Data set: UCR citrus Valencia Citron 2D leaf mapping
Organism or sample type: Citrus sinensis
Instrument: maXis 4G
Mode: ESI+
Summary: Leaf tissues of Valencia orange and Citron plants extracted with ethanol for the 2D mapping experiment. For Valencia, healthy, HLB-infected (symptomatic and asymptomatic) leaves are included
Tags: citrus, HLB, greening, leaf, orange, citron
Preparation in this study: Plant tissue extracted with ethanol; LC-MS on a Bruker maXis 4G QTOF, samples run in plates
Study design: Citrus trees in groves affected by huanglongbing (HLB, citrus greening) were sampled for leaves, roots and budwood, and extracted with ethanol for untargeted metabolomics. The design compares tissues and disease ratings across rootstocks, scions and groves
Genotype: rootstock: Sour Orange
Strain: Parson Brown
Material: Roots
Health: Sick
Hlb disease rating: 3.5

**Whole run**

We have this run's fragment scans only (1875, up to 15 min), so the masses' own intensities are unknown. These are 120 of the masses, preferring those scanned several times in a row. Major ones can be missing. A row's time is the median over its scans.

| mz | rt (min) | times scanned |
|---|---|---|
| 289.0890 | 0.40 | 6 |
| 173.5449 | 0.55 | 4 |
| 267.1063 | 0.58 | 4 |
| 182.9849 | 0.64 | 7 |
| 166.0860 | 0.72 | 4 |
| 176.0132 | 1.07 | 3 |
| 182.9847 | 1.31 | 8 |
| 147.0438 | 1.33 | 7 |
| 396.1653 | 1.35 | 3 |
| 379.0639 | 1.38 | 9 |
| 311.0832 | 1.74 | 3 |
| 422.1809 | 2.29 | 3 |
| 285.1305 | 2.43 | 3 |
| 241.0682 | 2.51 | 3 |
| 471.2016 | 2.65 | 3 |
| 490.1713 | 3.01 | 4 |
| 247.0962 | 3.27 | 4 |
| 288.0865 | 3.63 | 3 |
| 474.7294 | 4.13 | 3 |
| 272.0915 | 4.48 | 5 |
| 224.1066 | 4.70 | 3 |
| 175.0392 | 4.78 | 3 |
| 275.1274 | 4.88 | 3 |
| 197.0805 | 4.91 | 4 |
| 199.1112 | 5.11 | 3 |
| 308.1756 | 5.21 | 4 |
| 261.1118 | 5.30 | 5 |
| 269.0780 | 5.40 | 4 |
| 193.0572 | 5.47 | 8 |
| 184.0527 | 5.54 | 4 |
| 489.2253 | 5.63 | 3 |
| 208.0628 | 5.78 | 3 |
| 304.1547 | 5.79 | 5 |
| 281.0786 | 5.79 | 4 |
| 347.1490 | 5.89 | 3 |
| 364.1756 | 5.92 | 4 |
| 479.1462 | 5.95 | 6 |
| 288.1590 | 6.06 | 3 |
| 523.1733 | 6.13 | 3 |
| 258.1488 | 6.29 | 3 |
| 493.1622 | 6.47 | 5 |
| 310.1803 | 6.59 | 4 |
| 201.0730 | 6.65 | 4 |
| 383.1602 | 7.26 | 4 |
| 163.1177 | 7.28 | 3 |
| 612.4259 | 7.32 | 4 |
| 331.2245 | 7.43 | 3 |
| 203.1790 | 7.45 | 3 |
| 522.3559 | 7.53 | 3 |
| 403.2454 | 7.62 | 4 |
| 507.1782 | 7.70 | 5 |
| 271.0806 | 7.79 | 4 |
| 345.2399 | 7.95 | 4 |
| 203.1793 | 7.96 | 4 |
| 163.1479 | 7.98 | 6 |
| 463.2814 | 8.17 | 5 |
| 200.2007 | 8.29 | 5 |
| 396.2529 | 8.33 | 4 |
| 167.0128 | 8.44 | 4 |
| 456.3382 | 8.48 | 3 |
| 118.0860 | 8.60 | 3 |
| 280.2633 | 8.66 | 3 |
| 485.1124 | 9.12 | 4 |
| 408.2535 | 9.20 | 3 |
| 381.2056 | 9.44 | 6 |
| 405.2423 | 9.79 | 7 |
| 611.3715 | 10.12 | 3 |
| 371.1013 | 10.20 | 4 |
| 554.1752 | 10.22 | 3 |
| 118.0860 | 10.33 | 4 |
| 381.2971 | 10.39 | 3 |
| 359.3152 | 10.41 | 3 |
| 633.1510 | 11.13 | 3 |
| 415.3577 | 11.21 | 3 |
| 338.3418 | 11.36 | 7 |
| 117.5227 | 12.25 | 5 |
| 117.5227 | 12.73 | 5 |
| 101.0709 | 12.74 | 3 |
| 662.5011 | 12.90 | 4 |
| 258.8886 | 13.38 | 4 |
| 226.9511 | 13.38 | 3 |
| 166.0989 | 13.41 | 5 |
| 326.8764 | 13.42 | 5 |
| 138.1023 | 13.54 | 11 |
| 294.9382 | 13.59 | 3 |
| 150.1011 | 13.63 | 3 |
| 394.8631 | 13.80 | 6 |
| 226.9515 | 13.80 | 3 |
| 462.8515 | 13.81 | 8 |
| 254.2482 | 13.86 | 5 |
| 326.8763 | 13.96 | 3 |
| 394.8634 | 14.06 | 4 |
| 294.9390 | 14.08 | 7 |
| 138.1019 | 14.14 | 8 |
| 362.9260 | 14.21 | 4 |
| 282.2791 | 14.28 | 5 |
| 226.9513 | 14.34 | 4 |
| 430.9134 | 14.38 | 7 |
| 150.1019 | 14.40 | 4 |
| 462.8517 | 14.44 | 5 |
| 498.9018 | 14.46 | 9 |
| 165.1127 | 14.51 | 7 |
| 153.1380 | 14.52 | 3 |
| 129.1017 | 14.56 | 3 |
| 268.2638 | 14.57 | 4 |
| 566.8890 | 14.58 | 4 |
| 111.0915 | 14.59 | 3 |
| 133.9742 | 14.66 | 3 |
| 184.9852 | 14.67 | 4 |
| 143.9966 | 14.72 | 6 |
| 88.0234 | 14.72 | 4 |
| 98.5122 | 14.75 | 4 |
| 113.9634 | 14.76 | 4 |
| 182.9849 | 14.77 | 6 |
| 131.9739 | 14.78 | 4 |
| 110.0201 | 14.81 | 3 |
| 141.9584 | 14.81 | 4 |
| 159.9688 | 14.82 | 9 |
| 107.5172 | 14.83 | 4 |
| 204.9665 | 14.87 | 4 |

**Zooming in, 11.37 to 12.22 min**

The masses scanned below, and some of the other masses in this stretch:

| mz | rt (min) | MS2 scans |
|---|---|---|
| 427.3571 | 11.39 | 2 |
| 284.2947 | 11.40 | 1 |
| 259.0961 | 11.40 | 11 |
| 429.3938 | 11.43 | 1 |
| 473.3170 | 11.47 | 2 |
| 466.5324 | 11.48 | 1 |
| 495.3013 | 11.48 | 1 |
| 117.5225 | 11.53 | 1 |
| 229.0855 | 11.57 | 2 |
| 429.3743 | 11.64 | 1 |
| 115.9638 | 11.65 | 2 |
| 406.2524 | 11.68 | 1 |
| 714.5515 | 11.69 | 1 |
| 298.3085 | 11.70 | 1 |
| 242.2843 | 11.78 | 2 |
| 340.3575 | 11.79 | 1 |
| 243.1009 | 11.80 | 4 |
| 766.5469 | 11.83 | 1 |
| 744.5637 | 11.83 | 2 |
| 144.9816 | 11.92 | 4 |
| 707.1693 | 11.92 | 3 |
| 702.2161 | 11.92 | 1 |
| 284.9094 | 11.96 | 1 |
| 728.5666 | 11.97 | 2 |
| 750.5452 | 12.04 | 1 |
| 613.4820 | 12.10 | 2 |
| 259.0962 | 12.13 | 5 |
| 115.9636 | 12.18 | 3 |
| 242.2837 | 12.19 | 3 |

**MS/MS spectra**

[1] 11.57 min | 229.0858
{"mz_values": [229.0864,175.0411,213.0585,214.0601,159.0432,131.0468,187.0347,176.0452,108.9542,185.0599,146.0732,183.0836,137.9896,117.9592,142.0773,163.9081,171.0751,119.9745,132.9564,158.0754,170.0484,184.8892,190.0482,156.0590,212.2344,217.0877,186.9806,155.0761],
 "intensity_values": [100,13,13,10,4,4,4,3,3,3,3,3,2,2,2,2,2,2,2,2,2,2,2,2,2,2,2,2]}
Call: Tentative composition C14H13O3+.

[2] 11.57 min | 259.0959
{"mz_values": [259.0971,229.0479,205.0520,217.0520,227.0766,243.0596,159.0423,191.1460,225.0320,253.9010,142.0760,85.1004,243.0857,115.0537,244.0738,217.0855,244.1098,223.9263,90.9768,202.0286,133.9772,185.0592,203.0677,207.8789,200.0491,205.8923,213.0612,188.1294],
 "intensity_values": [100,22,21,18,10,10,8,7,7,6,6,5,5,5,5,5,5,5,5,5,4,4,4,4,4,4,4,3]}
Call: C15H15O4+; most likely C15H14O4 as [M+H]+. No structure assigned.

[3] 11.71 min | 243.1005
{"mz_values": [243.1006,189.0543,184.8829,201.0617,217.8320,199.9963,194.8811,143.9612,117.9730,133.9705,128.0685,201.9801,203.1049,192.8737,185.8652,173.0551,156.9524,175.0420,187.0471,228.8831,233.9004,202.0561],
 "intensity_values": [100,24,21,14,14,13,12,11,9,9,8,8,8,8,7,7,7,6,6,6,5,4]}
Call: Tentative composition C15H15O3+. A better scan would help confirm this.

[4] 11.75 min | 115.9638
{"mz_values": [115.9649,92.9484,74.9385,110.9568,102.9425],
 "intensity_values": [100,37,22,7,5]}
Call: Reads as inorganic or metal-containing ion. Confidence 0.80.

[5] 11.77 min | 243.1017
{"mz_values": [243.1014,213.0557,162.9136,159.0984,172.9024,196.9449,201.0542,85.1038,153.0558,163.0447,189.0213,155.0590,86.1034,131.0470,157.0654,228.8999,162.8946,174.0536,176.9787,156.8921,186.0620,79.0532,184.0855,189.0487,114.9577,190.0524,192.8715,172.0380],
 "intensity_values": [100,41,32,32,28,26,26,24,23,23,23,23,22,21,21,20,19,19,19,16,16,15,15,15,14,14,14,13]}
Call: Tentative composition C15H15O3+.

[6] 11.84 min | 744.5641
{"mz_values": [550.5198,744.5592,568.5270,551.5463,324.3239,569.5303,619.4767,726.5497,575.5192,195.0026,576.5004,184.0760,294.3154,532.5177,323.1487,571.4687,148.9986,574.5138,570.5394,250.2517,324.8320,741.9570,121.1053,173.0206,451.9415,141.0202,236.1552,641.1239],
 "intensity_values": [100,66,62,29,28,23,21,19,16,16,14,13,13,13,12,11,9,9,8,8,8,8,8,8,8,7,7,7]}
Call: Tentative composition C41H78NO10+. Confidence 0.82.
Annotated peaks: m/z 184.0760 C12H10NO+; m/z 250.2517 C17H32N+; m/z 294.3154 C20H40N+; m/z 323.1487 C17H23O6+; m/z 324.3239 C21H42NO+; m/z 550.5198 C35H68NO3+; m/z 568.5270 C35H70NO4+; m/z 574.5138 C37H68NO3+; m/z 575.5192 C34H71O6+; m/z 576.5004 C36H66NO4+; m/z 619.4767 C34H67O9+; m/z 726.5497 C41H76NO9+ (loss of H2O); m/z 744.5592 precursor

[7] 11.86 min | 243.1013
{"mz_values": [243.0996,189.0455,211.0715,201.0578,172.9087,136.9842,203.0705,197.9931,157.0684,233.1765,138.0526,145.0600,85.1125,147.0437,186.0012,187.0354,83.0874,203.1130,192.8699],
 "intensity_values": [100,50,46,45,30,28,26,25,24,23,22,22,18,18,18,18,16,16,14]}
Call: Tentative composition C15H15O3+. A better scan would help confirm this.

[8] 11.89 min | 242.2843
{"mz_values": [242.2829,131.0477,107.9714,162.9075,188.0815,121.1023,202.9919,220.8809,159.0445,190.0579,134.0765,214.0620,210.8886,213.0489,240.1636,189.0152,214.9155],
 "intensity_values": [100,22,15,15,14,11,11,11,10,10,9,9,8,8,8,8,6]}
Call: Tentative composition C16H36N+.

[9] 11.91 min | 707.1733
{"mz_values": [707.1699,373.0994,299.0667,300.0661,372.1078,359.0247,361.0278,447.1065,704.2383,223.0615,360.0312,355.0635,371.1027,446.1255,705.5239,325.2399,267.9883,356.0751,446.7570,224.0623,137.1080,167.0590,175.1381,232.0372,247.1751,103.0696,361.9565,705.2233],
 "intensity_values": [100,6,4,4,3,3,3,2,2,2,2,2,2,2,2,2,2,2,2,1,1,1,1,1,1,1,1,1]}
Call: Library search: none. Ranked ion formulas (unconfirmed): C22H35N4O22+ 0.15. Small ions: 137.1080 C8H13N2+.

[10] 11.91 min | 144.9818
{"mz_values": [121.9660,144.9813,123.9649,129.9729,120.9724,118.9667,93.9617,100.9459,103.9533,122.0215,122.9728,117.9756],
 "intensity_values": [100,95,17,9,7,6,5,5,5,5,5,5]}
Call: Reads as inorganic or metal-containing ion. Confidence 0.80.

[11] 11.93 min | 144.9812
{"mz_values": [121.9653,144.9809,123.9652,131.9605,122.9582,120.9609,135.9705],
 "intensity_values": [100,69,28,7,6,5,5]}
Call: Reads as inorganic or metal-containing ion. Confidence 0.80.

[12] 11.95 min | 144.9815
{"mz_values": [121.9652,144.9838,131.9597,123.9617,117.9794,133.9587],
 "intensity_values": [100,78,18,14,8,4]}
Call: Reads as inorganic or metal-containing ion. Confidence 0.80.

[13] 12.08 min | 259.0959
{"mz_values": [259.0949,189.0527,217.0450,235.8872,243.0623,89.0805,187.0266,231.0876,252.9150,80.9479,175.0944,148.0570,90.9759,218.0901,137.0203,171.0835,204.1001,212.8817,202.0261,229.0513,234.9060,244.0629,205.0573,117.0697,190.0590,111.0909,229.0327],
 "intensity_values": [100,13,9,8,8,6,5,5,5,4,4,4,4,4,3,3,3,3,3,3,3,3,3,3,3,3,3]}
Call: Composition C15H15O4+; not identified further. A better scan would help confirm this.

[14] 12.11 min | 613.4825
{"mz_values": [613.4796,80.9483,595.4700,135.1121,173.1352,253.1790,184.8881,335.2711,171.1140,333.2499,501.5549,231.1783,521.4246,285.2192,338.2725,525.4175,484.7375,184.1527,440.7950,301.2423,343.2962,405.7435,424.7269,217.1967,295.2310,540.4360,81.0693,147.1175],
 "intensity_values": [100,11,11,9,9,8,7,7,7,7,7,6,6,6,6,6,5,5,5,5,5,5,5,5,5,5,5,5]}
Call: Composition C39H65O5+; not identified further. A better scan would help confirm this.

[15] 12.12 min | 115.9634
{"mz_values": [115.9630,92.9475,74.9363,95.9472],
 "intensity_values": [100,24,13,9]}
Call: Reads as inorganic or metal-containing ion. A better scan would help confirm this. Confidence 0.74.

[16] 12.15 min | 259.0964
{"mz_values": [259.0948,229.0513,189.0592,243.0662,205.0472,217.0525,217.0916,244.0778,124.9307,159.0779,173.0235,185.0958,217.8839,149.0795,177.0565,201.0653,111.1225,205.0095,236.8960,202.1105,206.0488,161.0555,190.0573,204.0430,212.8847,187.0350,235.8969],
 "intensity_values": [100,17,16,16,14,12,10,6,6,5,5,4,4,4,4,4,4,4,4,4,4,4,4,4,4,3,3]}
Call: C15H15O4+; most likely C15H14O4 as [M+H]+. No structure assigned.

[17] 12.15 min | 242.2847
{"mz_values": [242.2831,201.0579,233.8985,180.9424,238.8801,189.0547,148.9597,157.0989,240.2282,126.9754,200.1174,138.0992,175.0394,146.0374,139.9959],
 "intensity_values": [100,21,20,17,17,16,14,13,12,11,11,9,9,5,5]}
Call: Tentative composition C16H36N+. Much of the strong signal is not assigned to this ion.

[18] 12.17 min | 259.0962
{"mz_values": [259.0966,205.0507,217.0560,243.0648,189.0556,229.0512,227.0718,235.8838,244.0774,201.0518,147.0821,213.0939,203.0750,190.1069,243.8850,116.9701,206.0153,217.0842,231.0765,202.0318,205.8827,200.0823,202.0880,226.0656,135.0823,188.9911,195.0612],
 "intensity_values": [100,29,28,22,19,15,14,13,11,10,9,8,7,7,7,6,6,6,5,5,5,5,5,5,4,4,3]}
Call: C15H15O4+; most likely C15H14O4 as [M+H]+. No structure assigned.

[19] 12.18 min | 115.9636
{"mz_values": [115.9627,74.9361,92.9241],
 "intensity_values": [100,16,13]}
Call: Reads as inorganic or metal-containing ion. A better scan would help confirm this. Confidence 0.78.

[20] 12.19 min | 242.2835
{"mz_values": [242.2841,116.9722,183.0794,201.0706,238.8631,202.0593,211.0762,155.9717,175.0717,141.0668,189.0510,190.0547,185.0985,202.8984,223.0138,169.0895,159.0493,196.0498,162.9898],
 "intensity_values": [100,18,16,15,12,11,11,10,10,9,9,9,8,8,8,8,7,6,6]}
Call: Tentative composition C16H36N+. A better scan would help confirm this.

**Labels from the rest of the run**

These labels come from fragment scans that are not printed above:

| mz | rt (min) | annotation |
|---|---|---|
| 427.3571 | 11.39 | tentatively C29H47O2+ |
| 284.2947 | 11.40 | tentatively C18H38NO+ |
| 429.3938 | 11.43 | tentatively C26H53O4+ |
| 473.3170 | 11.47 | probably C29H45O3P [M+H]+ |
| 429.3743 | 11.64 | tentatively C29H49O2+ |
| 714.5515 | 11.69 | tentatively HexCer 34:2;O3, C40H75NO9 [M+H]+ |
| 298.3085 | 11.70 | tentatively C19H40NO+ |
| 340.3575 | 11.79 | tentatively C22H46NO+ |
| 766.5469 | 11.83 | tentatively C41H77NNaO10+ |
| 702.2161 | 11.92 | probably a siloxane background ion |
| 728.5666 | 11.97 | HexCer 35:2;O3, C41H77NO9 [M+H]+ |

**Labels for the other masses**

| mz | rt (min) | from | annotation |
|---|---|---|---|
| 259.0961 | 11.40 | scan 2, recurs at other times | probably C15H14O4 [M+H]+ (perhaps background, or a peak's tail) |
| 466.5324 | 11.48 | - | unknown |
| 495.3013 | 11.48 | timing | probably [M+Na]+ of the molecule that gives 473.3170 (C29H45O3P) |
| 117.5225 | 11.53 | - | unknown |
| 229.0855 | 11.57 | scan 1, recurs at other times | tentatively C14H13O3+ (perhaps background, or a peak's tail) |
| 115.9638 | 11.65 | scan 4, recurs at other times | probably an inorganic or metal-containing ion (perhaps background, or a peak's tail) |
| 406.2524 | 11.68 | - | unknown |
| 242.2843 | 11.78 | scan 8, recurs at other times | tentatively C16H36N+ (perhaps background, or a peak's tail) |
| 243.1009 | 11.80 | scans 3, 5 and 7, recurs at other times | tentatively C15H15O3+ (perhaps background, or a peak's tail) |
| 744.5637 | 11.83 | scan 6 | tentatively C41H78NO10+ |
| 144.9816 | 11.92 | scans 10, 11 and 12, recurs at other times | probably an inorganic or metal-containing ion (perhaps background, or a peak's tail) |
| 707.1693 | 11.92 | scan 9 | unknown |
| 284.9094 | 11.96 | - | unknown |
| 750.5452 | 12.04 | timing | probably [M+Na]+ of the molecule that gives 728.5666 (HexCer 35:2;O3) |
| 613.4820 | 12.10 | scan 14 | probably C39H65O5+ |
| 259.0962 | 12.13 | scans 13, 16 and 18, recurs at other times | probably C15H14O4 [M+H]+ (perhaps background, or a peak's tail) |
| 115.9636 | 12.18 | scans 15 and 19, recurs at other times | probably an inorganic or metal-containing ion (perhaps background, or a peak's tail) |
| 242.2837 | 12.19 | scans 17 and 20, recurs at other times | tentatively C16H36N+ (the spectrum may be mixed) (perhaps background, or a peak's tail) |

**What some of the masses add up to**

- At 11.47 min, 2 masses probably come from one molecule, C29H45O3P: 473.3170 [M+H]+ and 495.3013 [M+Na]+.
- At 11.97 min, 2 masses probably come from one molecule, HexCer 35:2;O3 (C41H77NO9): 728.5666 [M+H]+ and 750.5452 [M+Na]+.